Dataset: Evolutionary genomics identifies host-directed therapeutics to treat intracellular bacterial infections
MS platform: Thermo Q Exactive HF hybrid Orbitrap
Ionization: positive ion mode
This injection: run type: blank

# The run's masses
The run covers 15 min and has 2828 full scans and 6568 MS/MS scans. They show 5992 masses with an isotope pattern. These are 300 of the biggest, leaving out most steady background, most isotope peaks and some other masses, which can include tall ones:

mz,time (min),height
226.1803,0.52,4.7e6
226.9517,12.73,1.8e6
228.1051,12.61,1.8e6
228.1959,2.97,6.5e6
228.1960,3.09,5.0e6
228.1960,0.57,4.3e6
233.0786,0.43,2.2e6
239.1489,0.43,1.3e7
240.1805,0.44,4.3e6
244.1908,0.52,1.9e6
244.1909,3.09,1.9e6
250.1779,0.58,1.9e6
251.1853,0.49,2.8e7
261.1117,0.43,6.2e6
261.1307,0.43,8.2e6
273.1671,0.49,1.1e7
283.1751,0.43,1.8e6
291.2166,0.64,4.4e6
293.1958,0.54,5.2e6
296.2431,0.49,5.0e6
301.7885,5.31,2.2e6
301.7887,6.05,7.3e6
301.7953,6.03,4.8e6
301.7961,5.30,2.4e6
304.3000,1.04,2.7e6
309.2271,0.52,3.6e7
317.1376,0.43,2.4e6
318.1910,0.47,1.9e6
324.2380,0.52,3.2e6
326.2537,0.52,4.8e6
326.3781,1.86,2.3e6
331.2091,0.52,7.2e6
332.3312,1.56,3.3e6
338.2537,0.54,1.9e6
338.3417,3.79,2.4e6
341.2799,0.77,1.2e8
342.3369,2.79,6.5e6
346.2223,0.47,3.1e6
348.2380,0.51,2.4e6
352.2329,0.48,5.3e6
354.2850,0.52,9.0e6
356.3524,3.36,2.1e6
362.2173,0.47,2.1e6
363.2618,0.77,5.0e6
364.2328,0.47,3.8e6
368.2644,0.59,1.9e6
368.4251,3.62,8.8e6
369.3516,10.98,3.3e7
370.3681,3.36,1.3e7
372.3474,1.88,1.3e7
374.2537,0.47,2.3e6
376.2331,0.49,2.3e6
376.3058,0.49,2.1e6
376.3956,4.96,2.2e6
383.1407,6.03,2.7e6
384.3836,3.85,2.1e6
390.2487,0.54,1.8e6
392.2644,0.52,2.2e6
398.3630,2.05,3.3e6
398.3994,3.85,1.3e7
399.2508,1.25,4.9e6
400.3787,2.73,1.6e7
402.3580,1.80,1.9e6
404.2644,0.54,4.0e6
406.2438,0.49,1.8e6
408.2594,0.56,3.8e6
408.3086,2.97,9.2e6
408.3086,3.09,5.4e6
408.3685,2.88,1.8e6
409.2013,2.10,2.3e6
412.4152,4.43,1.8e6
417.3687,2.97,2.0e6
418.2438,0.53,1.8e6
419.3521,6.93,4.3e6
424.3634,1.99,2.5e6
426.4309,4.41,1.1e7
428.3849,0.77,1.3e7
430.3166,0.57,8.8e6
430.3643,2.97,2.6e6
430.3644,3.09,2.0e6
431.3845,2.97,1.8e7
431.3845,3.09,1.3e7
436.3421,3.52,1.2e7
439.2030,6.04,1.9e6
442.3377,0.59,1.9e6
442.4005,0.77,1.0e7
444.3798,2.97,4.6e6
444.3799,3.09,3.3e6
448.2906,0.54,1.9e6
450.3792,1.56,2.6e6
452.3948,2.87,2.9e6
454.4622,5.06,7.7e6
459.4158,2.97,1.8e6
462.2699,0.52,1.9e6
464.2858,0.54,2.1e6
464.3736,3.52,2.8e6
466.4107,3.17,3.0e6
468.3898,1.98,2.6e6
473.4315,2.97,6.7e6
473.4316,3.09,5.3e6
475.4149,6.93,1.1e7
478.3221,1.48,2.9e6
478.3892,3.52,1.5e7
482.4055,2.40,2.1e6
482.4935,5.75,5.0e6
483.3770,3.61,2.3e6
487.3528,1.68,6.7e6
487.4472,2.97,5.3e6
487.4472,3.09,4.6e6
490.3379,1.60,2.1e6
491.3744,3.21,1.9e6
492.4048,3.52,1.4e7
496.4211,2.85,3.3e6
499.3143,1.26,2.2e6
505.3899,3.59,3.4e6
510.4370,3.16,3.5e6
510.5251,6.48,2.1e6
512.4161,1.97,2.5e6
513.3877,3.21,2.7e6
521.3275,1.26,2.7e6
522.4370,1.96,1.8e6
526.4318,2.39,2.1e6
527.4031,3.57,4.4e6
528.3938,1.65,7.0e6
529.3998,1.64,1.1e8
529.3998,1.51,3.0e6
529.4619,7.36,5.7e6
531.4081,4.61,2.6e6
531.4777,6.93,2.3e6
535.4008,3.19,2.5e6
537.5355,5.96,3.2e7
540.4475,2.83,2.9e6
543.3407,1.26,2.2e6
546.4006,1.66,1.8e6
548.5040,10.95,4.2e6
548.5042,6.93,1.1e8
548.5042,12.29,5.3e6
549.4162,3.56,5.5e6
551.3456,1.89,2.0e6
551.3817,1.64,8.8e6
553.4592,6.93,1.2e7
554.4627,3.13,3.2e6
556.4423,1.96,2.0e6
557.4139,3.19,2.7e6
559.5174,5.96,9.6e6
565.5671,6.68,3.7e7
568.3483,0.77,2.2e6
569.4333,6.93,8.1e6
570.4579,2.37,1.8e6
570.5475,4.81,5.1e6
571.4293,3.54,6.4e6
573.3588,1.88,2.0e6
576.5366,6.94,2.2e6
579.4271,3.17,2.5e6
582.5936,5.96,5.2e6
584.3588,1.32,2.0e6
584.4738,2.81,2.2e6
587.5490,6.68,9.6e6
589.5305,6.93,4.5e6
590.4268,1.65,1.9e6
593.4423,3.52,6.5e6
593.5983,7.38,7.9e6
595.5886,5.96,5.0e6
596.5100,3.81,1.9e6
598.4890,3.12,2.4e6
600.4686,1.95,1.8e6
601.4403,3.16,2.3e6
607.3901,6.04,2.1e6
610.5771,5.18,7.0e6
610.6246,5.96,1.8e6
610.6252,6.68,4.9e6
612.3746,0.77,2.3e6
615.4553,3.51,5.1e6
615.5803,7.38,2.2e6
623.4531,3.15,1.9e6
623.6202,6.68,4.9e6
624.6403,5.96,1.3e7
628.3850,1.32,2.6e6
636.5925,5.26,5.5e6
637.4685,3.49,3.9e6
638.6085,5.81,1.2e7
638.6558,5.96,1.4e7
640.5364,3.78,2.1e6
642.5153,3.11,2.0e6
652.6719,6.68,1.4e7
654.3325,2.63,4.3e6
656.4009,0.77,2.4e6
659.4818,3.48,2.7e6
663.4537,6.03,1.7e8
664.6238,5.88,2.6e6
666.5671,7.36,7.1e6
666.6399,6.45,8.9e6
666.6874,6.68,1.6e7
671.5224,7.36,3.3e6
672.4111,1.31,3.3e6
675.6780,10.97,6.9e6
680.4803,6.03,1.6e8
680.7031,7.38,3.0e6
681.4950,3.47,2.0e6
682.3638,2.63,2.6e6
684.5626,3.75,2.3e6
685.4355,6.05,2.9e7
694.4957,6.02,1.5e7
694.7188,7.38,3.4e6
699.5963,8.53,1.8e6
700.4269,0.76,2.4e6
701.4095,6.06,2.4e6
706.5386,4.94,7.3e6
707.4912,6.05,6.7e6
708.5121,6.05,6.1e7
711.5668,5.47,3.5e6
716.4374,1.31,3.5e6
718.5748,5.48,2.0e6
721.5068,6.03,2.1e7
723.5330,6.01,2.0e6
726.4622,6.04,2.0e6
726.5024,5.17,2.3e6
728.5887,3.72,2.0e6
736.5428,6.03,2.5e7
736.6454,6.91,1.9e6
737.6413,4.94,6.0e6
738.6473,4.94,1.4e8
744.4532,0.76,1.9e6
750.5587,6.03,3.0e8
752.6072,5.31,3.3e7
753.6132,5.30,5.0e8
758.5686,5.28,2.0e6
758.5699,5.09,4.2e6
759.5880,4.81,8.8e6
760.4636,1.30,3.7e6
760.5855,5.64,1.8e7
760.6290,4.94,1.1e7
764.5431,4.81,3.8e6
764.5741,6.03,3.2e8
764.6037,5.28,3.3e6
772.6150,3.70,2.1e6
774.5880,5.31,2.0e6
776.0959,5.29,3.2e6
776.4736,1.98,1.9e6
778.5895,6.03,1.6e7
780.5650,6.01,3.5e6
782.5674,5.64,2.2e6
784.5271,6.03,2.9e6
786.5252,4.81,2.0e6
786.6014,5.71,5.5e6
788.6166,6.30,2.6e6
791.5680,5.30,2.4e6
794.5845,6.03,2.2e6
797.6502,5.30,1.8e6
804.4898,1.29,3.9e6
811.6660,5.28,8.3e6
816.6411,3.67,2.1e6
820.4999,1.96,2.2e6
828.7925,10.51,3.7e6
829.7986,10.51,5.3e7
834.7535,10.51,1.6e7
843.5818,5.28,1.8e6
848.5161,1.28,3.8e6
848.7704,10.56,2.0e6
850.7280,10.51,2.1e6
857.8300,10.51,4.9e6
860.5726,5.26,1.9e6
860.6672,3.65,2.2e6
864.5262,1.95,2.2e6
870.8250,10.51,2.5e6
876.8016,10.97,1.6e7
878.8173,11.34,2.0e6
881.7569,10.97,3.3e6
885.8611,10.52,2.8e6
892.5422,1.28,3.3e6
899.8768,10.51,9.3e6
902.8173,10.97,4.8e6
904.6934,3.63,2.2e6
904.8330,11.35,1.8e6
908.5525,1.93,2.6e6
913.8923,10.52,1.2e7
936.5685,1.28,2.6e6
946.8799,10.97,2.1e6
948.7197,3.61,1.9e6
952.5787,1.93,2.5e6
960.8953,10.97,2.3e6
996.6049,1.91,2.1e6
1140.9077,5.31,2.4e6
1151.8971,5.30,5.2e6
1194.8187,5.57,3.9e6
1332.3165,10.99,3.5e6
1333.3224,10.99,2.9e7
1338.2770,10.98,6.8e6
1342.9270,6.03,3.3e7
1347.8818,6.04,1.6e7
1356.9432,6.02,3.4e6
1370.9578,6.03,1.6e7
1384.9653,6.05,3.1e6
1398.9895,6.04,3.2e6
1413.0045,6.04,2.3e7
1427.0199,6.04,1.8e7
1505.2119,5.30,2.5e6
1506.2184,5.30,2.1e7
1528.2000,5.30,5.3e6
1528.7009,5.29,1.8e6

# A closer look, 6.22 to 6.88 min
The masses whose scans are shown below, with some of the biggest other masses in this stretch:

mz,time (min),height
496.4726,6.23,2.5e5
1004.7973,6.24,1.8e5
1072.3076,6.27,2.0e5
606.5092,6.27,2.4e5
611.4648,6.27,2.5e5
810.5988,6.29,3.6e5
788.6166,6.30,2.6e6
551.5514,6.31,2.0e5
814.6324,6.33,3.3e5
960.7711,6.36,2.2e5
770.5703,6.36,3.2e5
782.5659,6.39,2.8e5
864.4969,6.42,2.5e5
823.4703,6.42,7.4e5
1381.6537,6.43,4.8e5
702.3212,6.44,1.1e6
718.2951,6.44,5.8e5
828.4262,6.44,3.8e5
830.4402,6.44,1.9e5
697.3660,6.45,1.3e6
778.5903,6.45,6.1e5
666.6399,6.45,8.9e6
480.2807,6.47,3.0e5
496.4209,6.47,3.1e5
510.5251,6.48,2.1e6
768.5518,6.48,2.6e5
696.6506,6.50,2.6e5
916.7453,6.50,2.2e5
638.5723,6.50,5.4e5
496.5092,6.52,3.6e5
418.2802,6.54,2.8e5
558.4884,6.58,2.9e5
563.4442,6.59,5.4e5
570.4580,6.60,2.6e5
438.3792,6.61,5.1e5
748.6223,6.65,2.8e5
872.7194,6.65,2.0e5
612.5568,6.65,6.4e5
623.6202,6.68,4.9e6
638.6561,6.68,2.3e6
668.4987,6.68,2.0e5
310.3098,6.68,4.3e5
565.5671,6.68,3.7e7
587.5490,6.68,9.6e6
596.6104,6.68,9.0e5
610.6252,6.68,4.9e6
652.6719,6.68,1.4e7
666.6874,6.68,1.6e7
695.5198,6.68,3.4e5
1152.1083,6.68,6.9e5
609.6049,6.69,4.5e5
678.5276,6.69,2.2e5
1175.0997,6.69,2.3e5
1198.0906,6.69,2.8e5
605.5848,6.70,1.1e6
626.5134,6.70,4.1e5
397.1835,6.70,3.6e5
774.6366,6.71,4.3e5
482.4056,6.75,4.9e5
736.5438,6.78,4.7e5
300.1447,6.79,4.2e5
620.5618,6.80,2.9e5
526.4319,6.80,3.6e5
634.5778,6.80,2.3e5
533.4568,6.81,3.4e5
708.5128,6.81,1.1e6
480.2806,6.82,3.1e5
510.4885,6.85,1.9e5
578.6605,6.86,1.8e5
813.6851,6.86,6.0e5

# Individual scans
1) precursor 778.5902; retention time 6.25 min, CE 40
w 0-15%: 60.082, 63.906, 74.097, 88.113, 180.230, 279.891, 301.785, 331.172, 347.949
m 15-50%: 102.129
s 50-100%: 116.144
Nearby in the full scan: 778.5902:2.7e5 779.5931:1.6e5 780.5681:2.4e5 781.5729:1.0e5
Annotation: Low-mass fragments fit 116.144 C7H18N+, 102.129 C6H16N+, 88.113 C5H14N+, 74.097 C4H12N+.

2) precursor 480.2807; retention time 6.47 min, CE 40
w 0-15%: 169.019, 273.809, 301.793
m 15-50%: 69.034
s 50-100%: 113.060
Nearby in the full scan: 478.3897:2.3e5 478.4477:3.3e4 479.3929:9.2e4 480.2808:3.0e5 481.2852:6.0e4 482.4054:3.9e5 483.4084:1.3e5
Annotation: Fragments: 113.060 C6H9O2+, 69.034 C4H5O+. [M+NH4]+ of C22H38O10; best candidate, uncertain: C=C(C)C(=O)OCCOCCOCCOCCOCCOCCOCCOC(=O)C(=C)C. Class: Carboxylic acids and derivatives.
Candidates for C22H38O10 [M+NH4]+, with the chance of each: 54% C=C(C)C(=O)OCCOCCOCCOCCOCCOCCOCCOC(=O)C(=C)C; 46% other

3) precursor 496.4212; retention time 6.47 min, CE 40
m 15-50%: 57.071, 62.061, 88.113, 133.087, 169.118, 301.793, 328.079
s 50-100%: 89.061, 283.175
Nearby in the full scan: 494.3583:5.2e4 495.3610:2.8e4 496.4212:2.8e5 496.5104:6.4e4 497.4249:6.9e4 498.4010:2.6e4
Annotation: Composition C26H58NO7+; not identified further. Class: Organooxygen compounds.

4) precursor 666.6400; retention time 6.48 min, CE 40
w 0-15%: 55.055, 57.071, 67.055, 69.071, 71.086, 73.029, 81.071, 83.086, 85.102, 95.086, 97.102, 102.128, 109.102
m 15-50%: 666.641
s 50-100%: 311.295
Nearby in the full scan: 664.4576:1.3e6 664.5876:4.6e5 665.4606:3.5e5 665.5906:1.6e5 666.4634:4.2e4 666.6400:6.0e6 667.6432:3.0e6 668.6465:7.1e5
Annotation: Composition C42H84NO4+; not identified further.

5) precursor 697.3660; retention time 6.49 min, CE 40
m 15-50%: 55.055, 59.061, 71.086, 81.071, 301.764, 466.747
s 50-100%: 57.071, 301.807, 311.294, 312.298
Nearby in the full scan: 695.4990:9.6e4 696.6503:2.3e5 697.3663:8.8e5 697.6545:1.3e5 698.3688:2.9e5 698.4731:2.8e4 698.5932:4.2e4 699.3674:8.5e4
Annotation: Low-mass fragments fit 71.086 C5H11+, 59.061 C2H7N2+.

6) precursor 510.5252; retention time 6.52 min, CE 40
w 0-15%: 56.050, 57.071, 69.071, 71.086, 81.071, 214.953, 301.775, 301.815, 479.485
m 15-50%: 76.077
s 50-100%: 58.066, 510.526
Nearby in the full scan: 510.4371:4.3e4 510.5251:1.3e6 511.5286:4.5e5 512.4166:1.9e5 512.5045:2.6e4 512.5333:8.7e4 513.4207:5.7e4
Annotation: Assigned product ions: 479.485 C32H63O2+, 76.077 C3H10NO+, 58.066 C3H8N+, 57.071 C4H9+. C33H68NO2+; most likely C33H67NO2 as [M+H]+. No structure assigned. Class: Fatty Acyls.

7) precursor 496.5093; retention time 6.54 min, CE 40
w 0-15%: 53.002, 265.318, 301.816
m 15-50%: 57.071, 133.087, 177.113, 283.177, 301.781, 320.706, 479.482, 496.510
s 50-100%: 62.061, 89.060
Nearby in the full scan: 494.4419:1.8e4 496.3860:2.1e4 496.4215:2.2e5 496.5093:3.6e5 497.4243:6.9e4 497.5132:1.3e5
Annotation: Assigned product ions: 62.061 C2H8NO+, 57.071 C4H9+, 53.002 C3HO+. C32H66NO2+; most likely C32H65NO2 as [M+H]+. No structure assigned.

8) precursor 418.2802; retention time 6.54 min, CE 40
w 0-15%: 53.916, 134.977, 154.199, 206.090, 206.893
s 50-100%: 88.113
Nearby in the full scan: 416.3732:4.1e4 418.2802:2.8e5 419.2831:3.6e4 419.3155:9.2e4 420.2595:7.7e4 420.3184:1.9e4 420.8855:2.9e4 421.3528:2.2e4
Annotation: Ranked ion formulas (unconfirmed): C21H40NO7+ 0.26. Low-mass fragments fit 88.113 C5H14N+.

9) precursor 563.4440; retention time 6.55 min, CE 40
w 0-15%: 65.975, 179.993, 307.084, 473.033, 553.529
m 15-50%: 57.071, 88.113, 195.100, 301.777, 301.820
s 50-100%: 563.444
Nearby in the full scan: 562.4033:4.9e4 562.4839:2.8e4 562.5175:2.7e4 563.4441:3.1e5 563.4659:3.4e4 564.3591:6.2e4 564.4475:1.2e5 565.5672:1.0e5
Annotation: Ion formula probably C36H60NaO3+. This ion alone may not settle the call.

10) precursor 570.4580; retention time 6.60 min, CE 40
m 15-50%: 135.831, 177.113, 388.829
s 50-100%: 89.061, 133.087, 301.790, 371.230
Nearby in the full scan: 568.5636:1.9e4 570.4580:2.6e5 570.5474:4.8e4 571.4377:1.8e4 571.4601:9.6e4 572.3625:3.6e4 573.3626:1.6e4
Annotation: Assigned ions: 371.230 C16H35O9+, 133.087 C6H13O3+, 89.061 C4H9O2+. C29H64NO9+; most likely C29H60O9 as [M+NH4]+. No structure assigned. Class: Organooxygen compounds.
Candidates for C29H60O9 [M+NH4]+, with the chance of each: 26% CCCCCCCCCCCC(C)OCCOCCOCCOCCOCCOCCOCCOCCO; 14% CCCCCCCCCCCCCOCCOCCOCCOCCOCCOCCOCCOCCO; 4% CCCCCCCCCCC(CC)OCCOCCOCCOCCOCCOCCOCCOCCO (in silico); 3% CCCCCCC(CCCCCC)OCCOCCOCCOCCOCCOCCOCCOCCO (in silico); 53% other

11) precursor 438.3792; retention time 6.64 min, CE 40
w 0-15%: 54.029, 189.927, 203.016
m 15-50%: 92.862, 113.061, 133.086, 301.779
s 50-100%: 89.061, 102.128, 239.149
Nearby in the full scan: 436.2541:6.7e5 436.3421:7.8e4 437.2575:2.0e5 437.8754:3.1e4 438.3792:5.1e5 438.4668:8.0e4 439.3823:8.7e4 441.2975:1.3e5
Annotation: Ion formula probably C23H52NO6+. Class: Organooxygen compounds.

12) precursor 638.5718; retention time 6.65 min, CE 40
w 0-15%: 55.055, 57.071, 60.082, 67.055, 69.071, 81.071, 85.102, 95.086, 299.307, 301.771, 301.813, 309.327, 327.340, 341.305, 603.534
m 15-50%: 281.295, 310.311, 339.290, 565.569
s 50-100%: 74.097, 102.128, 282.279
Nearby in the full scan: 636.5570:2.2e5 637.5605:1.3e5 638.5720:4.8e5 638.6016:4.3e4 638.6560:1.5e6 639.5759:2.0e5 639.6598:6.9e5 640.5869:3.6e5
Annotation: Fragment formulas: 95.086 C7H11+, 81.071 C6H9+, 69.071 C5H9+, 67.055 C5H7+, 57.071 C4H9+, 55.055 C4H7+. Composition C39H76NO5+; not identified further. Class: Glycerolipids.

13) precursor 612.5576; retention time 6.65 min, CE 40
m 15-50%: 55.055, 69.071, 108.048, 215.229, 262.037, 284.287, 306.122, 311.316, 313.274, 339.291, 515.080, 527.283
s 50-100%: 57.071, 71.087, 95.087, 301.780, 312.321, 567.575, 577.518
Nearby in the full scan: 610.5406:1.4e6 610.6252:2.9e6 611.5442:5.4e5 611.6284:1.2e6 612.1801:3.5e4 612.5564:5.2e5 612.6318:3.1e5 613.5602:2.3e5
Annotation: Ion formula probably C37H74NO5+. A better scan would help confirm this.

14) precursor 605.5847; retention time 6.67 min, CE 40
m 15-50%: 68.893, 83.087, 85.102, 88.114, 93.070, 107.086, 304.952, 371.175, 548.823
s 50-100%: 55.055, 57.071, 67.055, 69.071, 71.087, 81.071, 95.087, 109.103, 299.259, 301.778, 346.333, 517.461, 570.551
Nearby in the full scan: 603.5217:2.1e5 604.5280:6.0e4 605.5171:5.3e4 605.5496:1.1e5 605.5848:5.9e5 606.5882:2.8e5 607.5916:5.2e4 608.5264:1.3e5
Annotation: Precursor loses H2O + NH3 to 570.551. Low-mass fragments fit 107.086 C8H11+, 95.087 C7H11+, 93.070 C7H9+, 81.071 C6H9+.

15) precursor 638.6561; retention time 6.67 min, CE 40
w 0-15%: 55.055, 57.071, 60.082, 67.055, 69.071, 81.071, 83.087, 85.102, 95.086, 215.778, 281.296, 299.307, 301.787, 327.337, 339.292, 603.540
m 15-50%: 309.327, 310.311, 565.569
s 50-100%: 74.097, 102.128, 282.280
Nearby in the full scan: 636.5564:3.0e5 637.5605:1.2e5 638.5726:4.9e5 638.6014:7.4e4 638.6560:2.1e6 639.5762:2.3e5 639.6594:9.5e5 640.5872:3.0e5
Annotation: Low-mass fragments fit 102.128 C6H16N+, 95.086 C7H11+, 81.071 C6H9+, 74.097 C4H12N+, 69.071 C5H9+.

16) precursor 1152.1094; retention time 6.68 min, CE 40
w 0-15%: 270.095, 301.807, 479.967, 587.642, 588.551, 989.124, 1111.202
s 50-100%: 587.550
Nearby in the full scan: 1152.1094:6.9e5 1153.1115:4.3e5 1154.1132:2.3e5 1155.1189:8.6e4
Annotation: Composition C72H144N4NaO4+; not identified further. This ion alone may not settle the call. Much of the strong signal is not assigned to this ion.

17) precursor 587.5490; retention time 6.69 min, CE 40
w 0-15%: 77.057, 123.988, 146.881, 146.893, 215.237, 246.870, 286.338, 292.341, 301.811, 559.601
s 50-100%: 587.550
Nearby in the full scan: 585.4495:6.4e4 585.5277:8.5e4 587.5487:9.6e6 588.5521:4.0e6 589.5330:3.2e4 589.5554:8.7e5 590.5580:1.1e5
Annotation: Composition C36H72N2NaO2+; not identified further. This ion alone may not settle the call.

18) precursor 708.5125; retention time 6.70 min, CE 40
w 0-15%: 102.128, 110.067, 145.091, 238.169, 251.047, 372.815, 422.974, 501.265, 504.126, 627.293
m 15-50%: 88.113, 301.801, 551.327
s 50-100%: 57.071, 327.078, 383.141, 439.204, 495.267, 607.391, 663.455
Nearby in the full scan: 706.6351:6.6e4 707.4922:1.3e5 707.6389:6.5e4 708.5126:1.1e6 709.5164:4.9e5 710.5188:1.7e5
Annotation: Low-mass fragments fit 102.128 C6H16N+, 88.113 C5H14N+.

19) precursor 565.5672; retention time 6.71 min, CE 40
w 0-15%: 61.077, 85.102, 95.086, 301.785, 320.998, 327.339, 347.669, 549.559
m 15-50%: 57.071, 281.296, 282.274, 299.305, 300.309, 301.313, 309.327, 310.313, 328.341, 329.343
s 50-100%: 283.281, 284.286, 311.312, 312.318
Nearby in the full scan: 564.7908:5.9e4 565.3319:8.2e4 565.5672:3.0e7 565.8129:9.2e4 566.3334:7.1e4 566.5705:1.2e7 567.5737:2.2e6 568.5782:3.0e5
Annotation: Elutes with scan 17, and together they fit one molecule, C36H72N2O2, as [M+Na]+ there and [M+H]+ here. The ion is then C36H73N2O2+.

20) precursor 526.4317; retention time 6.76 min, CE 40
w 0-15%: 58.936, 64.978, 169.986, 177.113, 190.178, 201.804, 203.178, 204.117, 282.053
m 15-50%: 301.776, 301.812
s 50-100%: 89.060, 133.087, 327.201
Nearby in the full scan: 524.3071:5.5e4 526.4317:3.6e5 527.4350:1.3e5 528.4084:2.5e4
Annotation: Ion formula probably C27H60NO8+. A better scan would help confirm this.

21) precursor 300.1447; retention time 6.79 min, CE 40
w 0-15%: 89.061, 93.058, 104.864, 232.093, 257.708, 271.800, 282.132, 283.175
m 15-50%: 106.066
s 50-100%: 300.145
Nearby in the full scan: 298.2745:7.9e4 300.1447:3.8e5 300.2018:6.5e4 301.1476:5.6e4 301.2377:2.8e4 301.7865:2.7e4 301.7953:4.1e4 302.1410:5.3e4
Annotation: Ranked ion formulas (unconfirmed): C14H22NO6+ 0.87. If right, neutral C14H21NO6, [M+H]+. Under C14H22NO6+: assigned product ions: 106.066 C7H8N+, 89.061 C4H9O2+.

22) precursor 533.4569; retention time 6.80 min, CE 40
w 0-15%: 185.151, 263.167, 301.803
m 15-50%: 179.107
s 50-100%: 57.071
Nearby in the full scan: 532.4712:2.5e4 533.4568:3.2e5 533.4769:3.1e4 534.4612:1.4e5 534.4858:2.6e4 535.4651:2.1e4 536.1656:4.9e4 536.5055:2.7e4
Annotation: Peaks explained: 263.167 C16H23O3+, 179.107 C11H15O2+, 57.071 C4H9+. Ion formula probably C34H61O4+.

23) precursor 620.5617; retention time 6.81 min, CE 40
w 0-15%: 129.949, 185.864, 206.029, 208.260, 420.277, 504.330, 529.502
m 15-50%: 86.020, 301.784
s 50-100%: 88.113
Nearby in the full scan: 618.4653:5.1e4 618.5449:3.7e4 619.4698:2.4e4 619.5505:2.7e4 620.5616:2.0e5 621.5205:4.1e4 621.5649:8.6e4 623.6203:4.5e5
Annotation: Composition C39H74NO4+; not identified further. This ion alone may not settle the call.

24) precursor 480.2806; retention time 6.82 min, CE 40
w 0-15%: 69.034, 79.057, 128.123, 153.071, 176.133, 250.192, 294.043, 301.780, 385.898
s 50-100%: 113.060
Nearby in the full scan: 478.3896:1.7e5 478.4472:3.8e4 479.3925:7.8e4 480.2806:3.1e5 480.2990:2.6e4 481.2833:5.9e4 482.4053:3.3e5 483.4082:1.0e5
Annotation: Ion formula probably C22H42NO10+. A better scan would help confirm this.
Candidates for C22H38O10 [M+NH4]+, with the chance of each: 9% C=C(C)C(=O)OCCOCCOCCOCCOCCOCCOCCOC(=O)C(=C)C; 4% CCC1CC(O)C(OC2CC(O)C(OC3CC(O)C(OC(C)=O)C(C)O3)C(C)O2)C(C)O1; 3% C=C(C)C(=O)OCCOC(C)OCCOCCOCCOC(C)OCCOC(=O)C(=C)C; 84% other

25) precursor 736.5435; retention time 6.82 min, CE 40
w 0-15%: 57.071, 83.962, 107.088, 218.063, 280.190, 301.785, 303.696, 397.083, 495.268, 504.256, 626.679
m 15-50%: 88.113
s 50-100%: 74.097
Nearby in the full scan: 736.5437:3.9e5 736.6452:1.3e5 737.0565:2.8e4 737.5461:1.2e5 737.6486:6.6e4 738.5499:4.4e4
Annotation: Low-mass fragments fit 88.113 C5H14N+, 74.097 C4H12N+.

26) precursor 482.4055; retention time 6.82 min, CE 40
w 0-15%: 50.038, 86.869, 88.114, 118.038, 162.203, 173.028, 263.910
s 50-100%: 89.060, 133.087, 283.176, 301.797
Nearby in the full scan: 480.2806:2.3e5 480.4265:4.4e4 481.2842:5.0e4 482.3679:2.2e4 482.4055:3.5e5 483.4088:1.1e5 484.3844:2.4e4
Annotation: C25H56NO7+; most likely C25H52O7 as [M+NH4]+. No structure assigned.

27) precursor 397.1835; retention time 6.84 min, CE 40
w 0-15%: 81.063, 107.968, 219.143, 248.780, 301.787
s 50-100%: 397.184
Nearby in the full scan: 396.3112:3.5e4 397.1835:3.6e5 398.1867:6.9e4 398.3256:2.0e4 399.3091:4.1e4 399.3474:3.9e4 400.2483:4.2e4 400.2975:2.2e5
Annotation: Composition C18H30NaO8+; not identified further. This ion alone may not settle the call.

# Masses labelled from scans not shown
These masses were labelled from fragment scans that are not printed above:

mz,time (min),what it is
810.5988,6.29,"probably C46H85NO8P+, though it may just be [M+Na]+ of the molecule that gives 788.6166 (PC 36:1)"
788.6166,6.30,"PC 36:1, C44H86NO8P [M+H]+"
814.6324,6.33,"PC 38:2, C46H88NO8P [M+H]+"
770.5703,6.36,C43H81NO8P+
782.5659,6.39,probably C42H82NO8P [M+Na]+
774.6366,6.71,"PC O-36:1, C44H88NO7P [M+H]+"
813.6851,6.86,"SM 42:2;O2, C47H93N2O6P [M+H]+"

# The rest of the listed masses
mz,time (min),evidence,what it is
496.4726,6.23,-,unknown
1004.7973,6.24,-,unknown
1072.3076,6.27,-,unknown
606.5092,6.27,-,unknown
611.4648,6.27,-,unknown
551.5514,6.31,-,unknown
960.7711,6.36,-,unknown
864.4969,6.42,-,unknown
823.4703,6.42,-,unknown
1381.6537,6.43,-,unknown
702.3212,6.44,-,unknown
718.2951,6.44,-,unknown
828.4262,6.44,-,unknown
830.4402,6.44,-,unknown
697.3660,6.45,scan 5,unknown
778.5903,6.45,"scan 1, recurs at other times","unknown (perhaps background, or a peak's tail)"
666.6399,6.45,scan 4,probably C42H84NO4+
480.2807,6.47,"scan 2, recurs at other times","tentatively C=C(C)C(=O)OCCOCCOCCOCCOCCOCCOCCOC(=O)C(=C)C, C22H38O10 [M+NH4]+, usually a lab contaminant (perhaps background, or a peak's tail)"
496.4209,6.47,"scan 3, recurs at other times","C26H58NO7+ (perhaps background, or a peak's tail)"
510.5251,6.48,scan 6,probably C33H67NO2 [M+H]+
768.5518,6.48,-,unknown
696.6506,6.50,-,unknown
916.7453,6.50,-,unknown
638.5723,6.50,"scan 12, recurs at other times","C39H76NO5+ (perhaps background, or a peak's tail)"
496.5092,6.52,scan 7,probably C32H65NO2 [M+H]+
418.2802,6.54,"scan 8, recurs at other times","unknown (perhaps background, or a peak's tail)"
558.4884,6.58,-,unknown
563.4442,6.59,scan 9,tentatively C36H60NaO3+
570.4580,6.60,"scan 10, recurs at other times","probably C29H60O9 [M+NH4]+ (perhaps background, or a peak's tail)"
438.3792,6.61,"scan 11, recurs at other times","tentatively C23H52NO6+ (perhaps background, or a peak's tail)"
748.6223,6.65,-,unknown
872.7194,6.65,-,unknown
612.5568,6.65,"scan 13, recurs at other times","tentatively C37H74NO5+ (perhaps background, or a peak's tail)"
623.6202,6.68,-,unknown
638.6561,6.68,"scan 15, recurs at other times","unknown (perhaps background, or a peak's tail)"
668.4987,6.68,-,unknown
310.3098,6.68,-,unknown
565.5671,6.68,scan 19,"probably C36H73N2O2+ (the spectrum may be mixed), which with 587.5490 and 1152.1083 fits [M+H]+ of C36H72N2O2"
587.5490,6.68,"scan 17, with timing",probably [M+Na]+ of the molecule that gives 565.5671 (C36H72N2O2)
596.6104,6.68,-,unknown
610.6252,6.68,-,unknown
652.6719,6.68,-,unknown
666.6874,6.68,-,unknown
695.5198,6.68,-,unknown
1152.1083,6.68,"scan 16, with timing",probably [2M+Na]+ of the molecule that gives 565.5671 (C36H72N2O2)
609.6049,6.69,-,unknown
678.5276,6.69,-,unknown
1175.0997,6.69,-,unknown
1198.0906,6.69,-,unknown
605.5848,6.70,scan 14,unknown
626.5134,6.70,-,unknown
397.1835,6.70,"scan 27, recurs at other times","probably C18H30NaO8+ (perhaps background, or a peak's tail)"
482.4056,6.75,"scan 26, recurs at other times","probably C25H52O7 [M+NH4]+ (perhaps background, or a peak's tail)"
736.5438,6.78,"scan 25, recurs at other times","unknown (perhaps background, or a peak's tail)"
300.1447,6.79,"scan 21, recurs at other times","unknown (perhaps background, or a peak's tail)"
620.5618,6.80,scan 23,probably C39H74NO4+
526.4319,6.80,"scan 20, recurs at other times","tentatively C27H60NO8+ (perhaps background, or a peak's tail)"
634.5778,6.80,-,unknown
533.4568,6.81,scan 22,tentatively C34H61O4+
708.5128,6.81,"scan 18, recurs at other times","unknown (perhaps background, or a peak's tail)"
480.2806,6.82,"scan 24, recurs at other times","tentatively C22H42NO10+ (perhaps background, or a peak's tail)"
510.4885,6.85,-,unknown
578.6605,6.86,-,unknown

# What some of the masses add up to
- At 6.68 min, 3 masses probably come from one molecule, C36H72N2O2: 565.5671 [M+H]+, 587.5490 [M+Na]+ and 1152.1083 [2M+Na]+.